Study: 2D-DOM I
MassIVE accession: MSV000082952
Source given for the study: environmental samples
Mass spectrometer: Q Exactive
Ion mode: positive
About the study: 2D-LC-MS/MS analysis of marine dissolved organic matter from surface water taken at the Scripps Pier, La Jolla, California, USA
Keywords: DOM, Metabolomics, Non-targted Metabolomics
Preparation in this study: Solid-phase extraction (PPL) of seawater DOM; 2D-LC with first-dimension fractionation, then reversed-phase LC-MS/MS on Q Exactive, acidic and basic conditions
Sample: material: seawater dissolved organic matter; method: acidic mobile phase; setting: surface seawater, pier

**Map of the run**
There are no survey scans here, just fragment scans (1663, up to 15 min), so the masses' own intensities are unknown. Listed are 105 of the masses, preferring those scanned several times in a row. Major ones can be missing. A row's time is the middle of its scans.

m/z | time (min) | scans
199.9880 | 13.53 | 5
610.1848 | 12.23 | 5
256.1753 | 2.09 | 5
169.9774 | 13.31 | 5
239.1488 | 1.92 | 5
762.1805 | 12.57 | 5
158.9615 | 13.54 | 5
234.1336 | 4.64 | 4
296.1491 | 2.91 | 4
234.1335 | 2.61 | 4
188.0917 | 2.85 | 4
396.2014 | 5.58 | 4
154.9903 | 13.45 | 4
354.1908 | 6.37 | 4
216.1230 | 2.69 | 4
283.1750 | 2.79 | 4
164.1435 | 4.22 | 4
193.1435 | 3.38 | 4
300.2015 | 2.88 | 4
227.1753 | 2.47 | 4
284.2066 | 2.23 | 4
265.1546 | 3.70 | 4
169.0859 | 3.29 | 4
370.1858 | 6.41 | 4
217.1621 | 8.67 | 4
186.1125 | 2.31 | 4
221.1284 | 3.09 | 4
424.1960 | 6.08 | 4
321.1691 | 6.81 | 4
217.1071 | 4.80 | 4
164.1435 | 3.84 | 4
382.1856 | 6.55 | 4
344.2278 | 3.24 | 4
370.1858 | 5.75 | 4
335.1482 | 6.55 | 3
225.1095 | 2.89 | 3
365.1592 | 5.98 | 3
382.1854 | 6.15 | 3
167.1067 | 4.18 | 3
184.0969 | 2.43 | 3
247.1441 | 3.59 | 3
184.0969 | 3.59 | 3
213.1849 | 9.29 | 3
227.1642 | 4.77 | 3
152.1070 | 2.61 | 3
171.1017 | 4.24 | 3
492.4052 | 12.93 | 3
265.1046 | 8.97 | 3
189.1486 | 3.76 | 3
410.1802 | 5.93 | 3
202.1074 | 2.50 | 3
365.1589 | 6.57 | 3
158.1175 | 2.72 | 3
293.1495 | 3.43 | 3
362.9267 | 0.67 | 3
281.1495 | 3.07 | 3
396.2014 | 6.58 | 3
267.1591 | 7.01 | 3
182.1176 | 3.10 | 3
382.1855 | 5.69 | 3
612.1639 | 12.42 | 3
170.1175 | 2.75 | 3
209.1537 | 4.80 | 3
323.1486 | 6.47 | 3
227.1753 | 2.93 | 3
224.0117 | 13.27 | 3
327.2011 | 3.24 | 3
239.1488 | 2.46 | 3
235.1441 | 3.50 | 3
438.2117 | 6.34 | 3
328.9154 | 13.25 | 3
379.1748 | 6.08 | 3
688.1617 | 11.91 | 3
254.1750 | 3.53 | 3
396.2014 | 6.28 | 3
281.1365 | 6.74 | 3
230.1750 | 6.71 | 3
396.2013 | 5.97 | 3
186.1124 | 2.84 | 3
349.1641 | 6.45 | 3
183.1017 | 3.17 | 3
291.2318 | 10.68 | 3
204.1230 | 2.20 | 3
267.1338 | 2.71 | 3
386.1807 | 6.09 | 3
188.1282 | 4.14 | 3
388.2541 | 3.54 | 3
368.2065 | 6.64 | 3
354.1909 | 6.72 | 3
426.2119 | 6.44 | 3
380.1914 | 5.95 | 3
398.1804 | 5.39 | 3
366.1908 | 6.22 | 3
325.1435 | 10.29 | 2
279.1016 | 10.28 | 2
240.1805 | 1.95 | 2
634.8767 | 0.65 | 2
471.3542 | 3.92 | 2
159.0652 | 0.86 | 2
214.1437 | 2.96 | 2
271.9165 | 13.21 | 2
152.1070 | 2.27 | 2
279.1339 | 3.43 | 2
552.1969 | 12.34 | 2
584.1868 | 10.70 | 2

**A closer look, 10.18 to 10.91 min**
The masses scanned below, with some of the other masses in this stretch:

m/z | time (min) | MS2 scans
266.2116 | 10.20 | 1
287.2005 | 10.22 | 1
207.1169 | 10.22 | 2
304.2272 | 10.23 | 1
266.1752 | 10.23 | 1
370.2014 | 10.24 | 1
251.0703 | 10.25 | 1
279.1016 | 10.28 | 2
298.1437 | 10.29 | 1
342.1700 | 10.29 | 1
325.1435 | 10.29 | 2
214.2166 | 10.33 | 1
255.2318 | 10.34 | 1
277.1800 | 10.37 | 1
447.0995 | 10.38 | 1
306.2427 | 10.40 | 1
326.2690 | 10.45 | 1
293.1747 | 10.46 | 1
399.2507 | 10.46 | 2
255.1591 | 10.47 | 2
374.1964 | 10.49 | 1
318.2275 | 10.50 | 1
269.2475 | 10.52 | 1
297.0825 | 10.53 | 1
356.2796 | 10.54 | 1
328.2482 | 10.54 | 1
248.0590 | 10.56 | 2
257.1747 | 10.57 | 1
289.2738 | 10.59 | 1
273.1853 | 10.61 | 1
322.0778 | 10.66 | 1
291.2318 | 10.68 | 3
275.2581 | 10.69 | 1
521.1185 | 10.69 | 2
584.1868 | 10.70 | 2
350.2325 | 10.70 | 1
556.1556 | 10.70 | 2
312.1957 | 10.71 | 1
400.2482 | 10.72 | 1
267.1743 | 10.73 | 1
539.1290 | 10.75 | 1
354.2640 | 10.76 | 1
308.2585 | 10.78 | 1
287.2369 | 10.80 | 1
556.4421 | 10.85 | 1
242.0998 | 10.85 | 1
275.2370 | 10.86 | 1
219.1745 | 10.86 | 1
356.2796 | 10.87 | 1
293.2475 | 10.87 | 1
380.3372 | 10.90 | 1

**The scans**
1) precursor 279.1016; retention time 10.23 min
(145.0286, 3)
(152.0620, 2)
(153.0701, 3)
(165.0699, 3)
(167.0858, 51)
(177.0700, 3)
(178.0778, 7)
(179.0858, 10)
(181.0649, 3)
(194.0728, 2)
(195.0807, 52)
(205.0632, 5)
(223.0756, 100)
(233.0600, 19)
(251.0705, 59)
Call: The ion is C18H15O3+. Estimated probability 1.00.
Peak assignments: 167.0858 = C13H11+; 179.0858 = C14H11+; 195.0807 = C14H11O+ (C4H4O2 lost); 223.0756 = C15H11O2+ (C3H4O lost); 233.0600 = C16H9O2+ (C2H6O lost); 251.0705 = C16H11O3+ (C2H4 lost)

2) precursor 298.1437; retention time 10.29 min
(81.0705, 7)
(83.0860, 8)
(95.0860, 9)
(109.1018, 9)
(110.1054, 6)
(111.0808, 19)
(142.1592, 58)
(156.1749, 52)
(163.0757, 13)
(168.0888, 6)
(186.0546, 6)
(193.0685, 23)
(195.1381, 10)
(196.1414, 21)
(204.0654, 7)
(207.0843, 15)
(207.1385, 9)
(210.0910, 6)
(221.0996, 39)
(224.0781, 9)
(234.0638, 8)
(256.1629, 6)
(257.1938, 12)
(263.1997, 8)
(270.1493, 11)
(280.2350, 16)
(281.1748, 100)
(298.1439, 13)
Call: Mass differences fit CO to 270.1493. Low-mass fragments fit 168.0888 C6H10N5O+, 156.1749 C10H22N+, 142.1592 C9H20N+, 111.0808 C7H11O+, 109.1018 C8H13+, 95.0860 C7H11+, 83.0860 C6H11+, 81.0705 C6H9+.

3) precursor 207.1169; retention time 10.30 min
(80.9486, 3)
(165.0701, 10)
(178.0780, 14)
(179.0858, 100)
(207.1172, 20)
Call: The ion is C16H15+. Estimated probability 0.99.
Peak assignments: 165.0701 = C13H9+ (C3H6 lost); 178.0780 = C14H10+•; 179.0858 = C14H11+ (C2H4 lost); 207.1172 = C16H15+ precursor

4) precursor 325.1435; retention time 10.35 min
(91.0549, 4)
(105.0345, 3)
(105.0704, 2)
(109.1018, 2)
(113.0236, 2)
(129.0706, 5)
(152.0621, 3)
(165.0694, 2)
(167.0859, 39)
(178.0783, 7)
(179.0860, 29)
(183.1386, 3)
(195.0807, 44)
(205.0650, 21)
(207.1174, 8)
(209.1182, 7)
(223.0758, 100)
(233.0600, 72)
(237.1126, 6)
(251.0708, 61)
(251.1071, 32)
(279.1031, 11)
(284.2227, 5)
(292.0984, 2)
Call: The ion is C20H21O4+. Estimated probability 0.99.
Peak assignments: 129.0706 = C10H9+; 167.0859 = C13H11+; 179.0860 = C14H11+; 195.0807 = C14H11O+; 205.0650 = C15H9O+; 207.1174 = C16H15+; 209.1182 = C12H17O3+; 223.0758 = C15H11O2+; 237.1126 = C13H17O4+ (C7H4 lost); 251.0708 = C16H11O3+ (C4H10O lost); 251.1071 = C17H15O2+ (C3H6O2 lost); 279.1031 = C18H15O3+ (C2H6O lost)

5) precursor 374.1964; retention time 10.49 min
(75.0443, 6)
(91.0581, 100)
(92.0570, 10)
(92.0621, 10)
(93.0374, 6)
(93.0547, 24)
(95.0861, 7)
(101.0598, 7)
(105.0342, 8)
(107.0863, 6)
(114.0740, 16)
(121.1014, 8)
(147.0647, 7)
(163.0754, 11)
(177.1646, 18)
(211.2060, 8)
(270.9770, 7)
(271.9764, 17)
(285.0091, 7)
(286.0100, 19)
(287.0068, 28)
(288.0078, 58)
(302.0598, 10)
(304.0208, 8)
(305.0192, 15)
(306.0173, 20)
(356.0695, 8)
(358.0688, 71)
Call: Ion formula probably C21H28NO5+. A better scan would help confirm this. Much of the strong signal is not assigned to this ion.

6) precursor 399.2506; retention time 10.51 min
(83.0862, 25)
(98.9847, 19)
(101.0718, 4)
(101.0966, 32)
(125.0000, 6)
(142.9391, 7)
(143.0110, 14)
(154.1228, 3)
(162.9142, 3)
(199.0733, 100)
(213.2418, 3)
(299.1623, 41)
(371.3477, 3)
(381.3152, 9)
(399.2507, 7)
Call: Formula C18H39O7P, ion [M+H]+. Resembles Tri(butoxyethyl)phosphate (CCCCOCCOP(=O)(OCCOCCCC)OCCOCCCC) but not peak for peak; possibly an isomer. (Organic acids and derivatives > Organic phosphoric acids and derivatives).
Peak assignments: 83.0862 = C6H11+; 98.9847 = H4O4P+; 101.0966 = C6H13O+; 125.0000 = C2H6O4P+; 143.0110 = C2H8O5P+; 199.0733 = C6H16O5P+; 299.1623 = C12H28O6P+; 399.2507 = C18H40O7P+ precursor

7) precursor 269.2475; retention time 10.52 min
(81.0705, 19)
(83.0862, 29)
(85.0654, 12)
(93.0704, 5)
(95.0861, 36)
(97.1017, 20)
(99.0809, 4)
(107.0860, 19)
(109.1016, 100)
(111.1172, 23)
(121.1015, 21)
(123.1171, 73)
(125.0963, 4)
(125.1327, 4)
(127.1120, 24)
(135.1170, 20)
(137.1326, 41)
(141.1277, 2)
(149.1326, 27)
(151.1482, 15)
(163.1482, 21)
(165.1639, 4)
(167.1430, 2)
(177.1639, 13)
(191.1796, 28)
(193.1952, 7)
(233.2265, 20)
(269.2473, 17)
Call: C17H33O2+; most likely C17H32O2 as [M+H]+. No structure assigned. Estimated probability 0.83.
Peak assignments: 81.0705 = C6H9+; 83.0862 = C6H11+; 85.0654 = C5H9O+; 93.0704 = C7H9+; 95.0861 = C7H11+; 97.1017 = C7H13+; 99.0809 = C6H11O+; 107.0860 = C8H11+; 109.1016 = C8H13+; 111.1172 = C8H15+; 121.1015 = C9H13+; 123.1171 = C9H15+; 127.1120 = C8H15O+; 135.1170 = C10H15+; 137.1326 = C10H17+; 151.1482 = C11H19+; 191.1796 = C14H23+; 193.1952 = C14H25+ (C3H8O2 lost); 233.2265 = C17H29+ (2 H2O lost); 269.2473 = C17H33O2+ precursor

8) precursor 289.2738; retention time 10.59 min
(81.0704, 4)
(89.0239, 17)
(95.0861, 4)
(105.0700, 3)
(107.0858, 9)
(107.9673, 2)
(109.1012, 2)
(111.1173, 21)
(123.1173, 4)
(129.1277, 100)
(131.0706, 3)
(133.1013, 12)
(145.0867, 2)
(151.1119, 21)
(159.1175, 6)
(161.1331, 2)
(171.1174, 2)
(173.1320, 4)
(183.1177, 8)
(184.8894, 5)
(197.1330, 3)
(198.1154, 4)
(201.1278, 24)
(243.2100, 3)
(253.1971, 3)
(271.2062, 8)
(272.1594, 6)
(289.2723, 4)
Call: Ion formula probably C17H37O3+. Estimated probability 0.58.
Peak assignments: 95.0861 = C7H11+; 107.0858 = C8H11+; 111.1173 = C8H15+; 123.1173 = C9H15+; 129.1277 = C8H17O+; 289.2723 = C17H37O3+ precursor

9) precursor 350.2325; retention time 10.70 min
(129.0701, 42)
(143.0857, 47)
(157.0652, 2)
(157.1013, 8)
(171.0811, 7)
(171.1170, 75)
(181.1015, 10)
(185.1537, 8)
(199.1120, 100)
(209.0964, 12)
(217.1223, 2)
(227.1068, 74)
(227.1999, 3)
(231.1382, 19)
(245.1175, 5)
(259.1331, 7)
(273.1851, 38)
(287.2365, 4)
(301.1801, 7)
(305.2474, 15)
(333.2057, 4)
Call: C20H32NO4+; most likely C20H28O4 as [M+NH4]+. No structure assigned. Estimated probability 0.98.
Peak assignments: 129.0701 = C10H9+; 143.0857 = C11H11+; 157.1013 = C12H13+; 171.0811 = C12H11O+; 171.1170 = C13H15+; 181.1015 = C14H13+; 185.1537 = C11H21O2+; 231.1382 = C15H19O2+; 273.1851 = C18H25O2+ (C2H7NO2 lost); 301.1801 = C19H25O3+; 333.2057 = C20H29O4+ (NH3 lost)

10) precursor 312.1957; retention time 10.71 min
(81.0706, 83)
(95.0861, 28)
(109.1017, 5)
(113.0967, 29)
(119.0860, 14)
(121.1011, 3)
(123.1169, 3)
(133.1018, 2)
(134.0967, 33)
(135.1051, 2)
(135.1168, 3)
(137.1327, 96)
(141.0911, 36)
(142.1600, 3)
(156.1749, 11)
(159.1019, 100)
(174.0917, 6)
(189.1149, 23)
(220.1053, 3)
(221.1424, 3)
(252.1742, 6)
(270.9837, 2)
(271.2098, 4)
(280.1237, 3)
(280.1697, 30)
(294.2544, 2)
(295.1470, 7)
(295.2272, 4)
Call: Ion formula probably C20H26NO2+. A better scan would help confirm this. Estimated probability 0.81.
Peak assignments: 81.0706 = C6H9+; 95.0861 = C7H11+; 109.1017 = C8H13+; 113.0967 = C7H13O+; 119.0860 = C9H11+; 134.0967 = C9H12N+; 137.1327 = C10H17+; 141.0911 = C8H13O2+; 174.0917 = C11H12NO+; 189.1149 = C12H15NO+•; 252.1742 = C18H22N+ (C2H4O2 lost); 280.1697 = C19H22NO+ (CH4O lost)

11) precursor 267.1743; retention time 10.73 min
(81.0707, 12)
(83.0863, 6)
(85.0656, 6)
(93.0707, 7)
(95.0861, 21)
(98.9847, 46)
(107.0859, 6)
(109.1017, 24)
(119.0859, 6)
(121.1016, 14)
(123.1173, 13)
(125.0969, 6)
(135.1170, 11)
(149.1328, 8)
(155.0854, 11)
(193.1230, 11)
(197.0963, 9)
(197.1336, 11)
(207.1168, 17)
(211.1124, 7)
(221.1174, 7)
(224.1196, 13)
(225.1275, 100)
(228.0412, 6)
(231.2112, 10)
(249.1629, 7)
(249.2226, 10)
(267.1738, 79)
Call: The ion is C19H23O+. Estimated probability 0.95.
Peak assignments: 81.0707 = C6H9+; 83.0863 = C6H11+; 85.0656 = C5H9O+; 93.0707 = C7H9+; 95.0861 = C7H11+; 107.0859 = C8H11+; 109.1017 = C8H13+; 119.0859 = C9H11+; 121.1016 = C9H13+; 123.1173 = C9H15+; 125.0969 = C8H13O+; 135.1170 = C10H15+; 149.1328 = C11H17+; 155.0854 = C12H11+; 197.0963 = C14H13O+ (C5H10 lost); 197.1336 = C15H17+ (C4H6O lost); 207.1168 = C16H15+ (C3H8O lost); 211.1124 = C15H15O+ (C4H8 lost); 224.1196 = C16H16O+•; 225.1275 = C16H17O+ (C3H6 lost); 267.1738 = C19H23O+ precursor

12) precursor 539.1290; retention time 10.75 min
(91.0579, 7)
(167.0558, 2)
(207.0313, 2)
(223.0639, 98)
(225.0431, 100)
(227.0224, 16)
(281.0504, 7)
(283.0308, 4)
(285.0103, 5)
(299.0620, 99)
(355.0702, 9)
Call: Reads as siloxane background ion. Estimated probability 0.95.

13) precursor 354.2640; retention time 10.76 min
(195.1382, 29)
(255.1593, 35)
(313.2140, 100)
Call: C20H36NO4+; most likely C20H32O4 as [M+NH4]+. No structure assigned. Much of the strong signal is not assigned to this ion.

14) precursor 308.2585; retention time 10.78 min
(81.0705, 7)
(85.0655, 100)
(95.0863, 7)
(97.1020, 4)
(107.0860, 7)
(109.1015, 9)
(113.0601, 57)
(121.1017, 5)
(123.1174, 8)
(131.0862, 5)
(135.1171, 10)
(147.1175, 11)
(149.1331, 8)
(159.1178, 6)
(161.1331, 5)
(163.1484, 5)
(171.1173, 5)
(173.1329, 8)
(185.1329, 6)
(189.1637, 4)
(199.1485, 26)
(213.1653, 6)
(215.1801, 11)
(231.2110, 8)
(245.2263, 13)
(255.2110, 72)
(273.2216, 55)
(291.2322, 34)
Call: C19H34NO2+; most likely C19H30O2 as [M+NH4]+. No structure assigned. Estimated probability 0.94.
Peak assignments: 81.0705 = C6H9+; 85.0655 = C5H9O+; 95.0863 = C7H11+; 97.1020 = C7H13+; 107.0860 = C8H11+; 109.1015 = C8H13+; 113.0601 = C6H9O2+; 121.1017 = C9H13+; 123.1174 = C9H15+; 131.0862 = C10H11+; 135.1171 = C10H15+; 147.1175 = C11H15+; 149.1331 = C11H17+; 159.1178 = C12H15+; 161.1331 = C12H17+; 163.1484 = C12H19+; 189.1637 = C14H21+; 215.1801 = C16H23+; 231.2110 = C17H27+ (C2H7NO2 lost); 245.2263 = C18H29+ (CH5NO2 lost); 255.2110 = C19H27+ (2 H2O + NH3 lost); 273.2216 = C19H29O+ (H2O + NH3 lost); 291.2322 = C19H31O2+ (NH3 lost)
Possible structures for C19H30O2 [M+NH4]+ (probability): Androsterone, CC12CCC3C(CCC4CC(O)CCC43C)C1CCC2=O 11%; 3-Hydroxyandrostan-16-one, CC12CCC3C(CCC4CC(O)CCC43C)C1CC(=O)C2 11%; other 78%

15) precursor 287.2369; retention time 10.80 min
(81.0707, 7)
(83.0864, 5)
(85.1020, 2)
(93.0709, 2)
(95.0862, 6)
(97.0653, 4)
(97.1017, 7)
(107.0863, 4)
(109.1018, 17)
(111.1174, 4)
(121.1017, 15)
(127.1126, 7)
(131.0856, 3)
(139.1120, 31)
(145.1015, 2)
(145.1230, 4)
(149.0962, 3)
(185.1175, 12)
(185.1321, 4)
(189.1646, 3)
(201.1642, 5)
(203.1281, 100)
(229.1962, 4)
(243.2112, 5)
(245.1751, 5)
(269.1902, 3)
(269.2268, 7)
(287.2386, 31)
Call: The ion is C20H31O+. Much of the strong signal is not assigned to this ion.

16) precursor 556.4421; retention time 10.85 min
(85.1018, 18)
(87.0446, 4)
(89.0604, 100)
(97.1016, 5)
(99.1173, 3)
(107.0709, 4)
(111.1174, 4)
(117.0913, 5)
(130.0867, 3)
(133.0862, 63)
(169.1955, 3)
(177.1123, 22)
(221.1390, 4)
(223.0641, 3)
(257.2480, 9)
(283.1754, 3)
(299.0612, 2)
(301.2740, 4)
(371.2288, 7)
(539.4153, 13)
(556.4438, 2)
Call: Tentatively Octaethylene glycol monododecyl ether, CCCCCCCCCCCCOCCOCCOCCOCCOCCOCCOCCOCCO or a related isomer (C28H58O9, [M+NH4]+). Estimated probability 0.58. Class: Organooxygen compounds.
Peak assignments: 85.1018 = C6H13+; 87.0446 = C4H7O2+; 89.0604 = C4H9O2+; 97.1016 = C7H13+; 117.0913 = C6H13O2+; 133.0862 = C6H13O3+; 177.1123 = C8H17O4+; 257.2480 = C16H33O2+; 301.2740 = C18H37O3+; 371.2288 = C16H35O9+; 539.4153 = C28H59O9+ (NH3 lost); 556.4438 = C28H62NO9+ precursor

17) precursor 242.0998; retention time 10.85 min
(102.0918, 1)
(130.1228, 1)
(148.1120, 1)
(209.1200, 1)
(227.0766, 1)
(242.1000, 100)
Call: Ion formula probably C15H16NS+. Estimated probability 0.57.
Peak assignments: 209.1200 = C15H15N+•; 227.0766 = C14H13NS+•; 242.1000 = C15H16NS+ precursor

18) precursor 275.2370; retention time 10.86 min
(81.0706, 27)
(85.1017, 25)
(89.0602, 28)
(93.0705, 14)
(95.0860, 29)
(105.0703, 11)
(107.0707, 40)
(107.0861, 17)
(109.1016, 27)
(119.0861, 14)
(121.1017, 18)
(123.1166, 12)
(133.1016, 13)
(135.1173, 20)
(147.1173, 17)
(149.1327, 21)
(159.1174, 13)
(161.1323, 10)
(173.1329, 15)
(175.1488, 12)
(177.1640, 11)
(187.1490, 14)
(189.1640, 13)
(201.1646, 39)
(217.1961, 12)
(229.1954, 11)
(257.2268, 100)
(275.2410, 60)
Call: Mass differences fit H2O to 257.2268, C2H6O to 229.1954. Low-mass fragments fit 173.1329 C13H17+, 161.1323 C12H17+, 159.1174 C12H15+, 149.1327 C11H17+, 147.1173 C11H15+, 135.1173 C10H15+, 133.1016 C10H13+, 123.1166 C9H15+, 121.1017 C9H13+, 119.0861 C9H11+, 109.1016 C8H13+, 107.0861 C8H11+, 105.0703 C8H9+, 95.0860 C7H11+, 93.0705 C7H9+, 85.1017 C6H13+.

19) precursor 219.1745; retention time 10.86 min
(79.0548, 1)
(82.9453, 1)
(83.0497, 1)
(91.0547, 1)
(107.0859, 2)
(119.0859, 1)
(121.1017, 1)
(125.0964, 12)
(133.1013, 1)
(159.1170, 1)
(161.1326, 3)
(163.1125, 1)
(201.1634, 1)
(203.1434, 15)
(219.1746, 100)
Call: The ion is C15H23O+. Estimated probability 1.00.
Peak assignments: 83.0497 = C5H7O+; 91.0547 = C7H7+; 107.0859 = C8H11+; 119.0859 = C9H11+; 121.1017 = C9H13+ (C6H10O lost); 125.0964 = C8H13O+ (C7H10 lost); 133.1013 = C10H13+ (C5H10O lost); 159.1170 = C12H15+ (C3H8O lost); 161.1326 = C12H17+ (C3H6O lost); 203.1434 = C14H19O+ (CH4 lost); 219.1746 = C15H23O+ precursor

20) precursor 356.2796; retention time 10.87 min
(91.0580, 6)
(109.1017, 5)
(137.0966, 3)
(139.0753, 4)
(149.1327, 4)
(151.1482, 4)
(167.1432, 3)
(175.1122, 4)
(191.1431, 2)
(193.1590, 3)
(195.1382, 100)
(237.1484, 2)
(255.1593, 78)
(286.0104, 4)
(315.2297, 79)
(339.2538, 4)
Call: C20H38NO4+; most likely C20H34O4 as [M+NH4]+. No structure assigned. Estimated probability 0.87.
Peak assignments: 109.1017 = C8H13+; 149.1327 = C11H17+; 175.1122 = C12H15O+; 195.1382 = C12H19O2+; 255.1593 = C14H23O4+

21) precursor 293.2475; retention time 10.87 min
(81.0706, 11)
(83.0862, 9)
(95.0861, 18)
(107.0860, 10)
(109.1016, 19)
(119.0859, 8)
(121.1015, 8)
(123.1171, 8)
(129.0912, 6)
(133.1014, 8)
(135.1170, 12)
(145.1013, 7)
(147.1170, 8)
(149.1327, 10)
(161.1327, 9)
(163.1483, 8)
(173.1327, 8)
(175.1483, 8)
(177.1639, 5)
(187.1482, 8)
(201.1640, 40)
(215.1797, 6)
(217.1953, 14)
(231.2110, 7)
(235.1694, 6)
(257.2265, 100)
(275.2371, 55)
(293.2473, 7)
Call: C19H33O2+; most likely C19H32O2 as [M+H]+. No structure assigned. Estimated probability 0.85.
Peak assignments: 81.0706 = C6H9+; 83.0862 = C6H11+; 95.0861 = C7H11+; 107.0860 = C8H11+; 109.1016 = C8H13+; 119.0859 = C9H11+; 121.1015 = C9H13+; 123.1171 = C9H15+; 129.0912 = C7H13O2+; 133.1014 = C10H13+; 135.1170 = C10H15+; 145.1013 = C11H13+; 147.1170 = C11H15+; 149.1327 = C11H17+; 161.1327 = C12H17+; 163.1483 = C12H19+; 175.1483 = C13H19+; 177.1639 = C13H21+; 215.1797 = C16H23+; 217.1953 = C16H25+ (C3H8O2 lost); 231.2110 = C17H27+ (C2H6O2 lost); 235.1694 = C15H23O2+ (C4H10 lost); 257.2265 = C19H29+ (2 H2O lost); 275.2371 = C19H31O+ (H2O lost); 293.2473 = C19H33O2+ precursor

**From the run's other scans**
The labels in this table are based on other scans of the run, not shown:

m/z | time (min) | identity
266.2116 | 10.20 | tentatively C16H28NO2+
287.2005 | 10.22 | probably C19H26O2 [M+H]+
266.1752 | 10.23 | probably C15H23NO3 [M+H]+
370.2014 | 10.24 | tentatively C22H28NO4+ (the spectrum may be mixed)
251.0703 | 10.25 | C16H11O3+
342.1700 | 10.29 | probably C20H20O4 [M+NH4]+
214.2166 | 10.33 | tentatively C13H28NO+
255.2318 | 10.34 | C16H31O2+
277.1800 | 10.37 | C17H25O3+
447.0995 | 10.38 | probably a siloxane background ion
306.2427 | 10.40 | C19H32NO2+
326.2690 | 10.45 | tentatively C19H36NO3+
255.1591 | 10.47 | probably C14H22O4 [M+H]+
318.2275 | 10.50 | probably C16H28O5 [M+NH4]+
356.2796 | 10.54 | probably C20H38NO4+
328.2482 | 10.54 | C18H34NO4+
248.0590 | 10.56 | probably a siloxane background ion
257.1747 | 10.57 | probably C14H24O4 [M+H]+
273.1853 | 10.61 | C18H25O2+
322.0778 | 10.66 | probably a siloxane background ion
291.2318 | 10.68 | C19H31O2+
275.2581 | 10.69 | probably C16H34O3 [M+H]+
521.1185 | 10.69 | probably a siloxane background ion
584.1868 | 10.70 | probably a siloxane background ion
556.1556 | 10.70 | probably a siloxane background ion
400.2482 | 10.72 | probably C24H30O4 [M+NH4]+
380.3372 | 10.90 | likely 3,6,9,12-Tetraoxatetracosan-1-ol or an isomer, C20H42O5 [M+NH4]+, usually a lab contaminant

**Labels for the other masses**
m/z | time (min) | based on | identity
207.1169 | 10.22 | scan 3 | C16H15+
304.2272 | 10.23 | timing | probably [M+NH4]+ of the molecule that gives 287.2005 (C19H26O2)
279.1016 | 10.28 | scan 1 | C18H15O3+
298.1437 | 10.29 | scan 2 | no label
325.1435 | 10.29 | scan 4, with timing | probably [M+H]+ of the molecule that gives 342.1700 (C20H20O4)
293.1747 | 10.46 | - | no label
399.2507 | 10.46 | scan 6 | tentatively Tri(butoxyethyl)phosphate or an isomer, C18H39O7P [M+H]+, usually a lab contaminant
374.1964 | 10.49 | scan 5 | tentatively C21H28NO5+ (the spectrum may be mixed)
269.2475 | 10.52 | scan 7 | probably C17H32O2 [M+H]+
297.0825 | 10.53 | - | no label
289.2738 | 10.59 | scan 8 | tentatively C17H37O3+
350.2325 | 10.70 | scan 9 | probably C20H28O4 [M+NH4]+
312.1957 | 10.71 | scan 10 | tentatively C20H26NO2+
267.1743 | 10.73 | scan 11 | C19H23O+
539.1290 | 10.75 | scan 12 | probably a siloxane background ion
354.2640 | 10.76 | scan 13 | probably C20H32O4 [M+NH4]+ (the spectrum may be mixed)
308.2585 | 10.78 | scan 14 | probably C19H30O2 [M+NH4]+
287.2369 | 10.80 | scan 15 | probably C20H31O+ (the spectrum may be mixed)
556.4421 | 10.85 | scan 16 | tentatively Octaethylene glycol monododecyl ether or an isomer, C28H58O9 [M+NH4]+, usually a lab contaminant
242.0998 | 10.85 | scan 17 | tentatively C15H16NS+
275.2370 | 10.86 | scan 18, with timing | probably [M+H-H2O]+ of the molecule that gives 293.2475 (C19H32O2)
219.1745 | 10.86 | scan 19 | C15H23O+
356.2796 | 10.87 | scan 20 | probably C20H34O4 [M+NH4]+
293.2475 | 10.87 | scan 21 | probably C19H32O2 [M+H]+

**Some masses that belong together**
- At 10.22 min, 2 masses probably come from one molecule, C19H26O2: 287.2005 [M+H]+ and 304.2272 [M+NH4]+.
- At 10.29 min, 2 masses probably come from one molecule, C20H20O4: 342.1700 [M+NH4]+ and 325.1435 [M+H]+.
- At 10.87 min, 2 masses probably come from one molecule, C19H32O2: 293.2475 [M+H]+ and 275.2370 [M+H-H2O]+.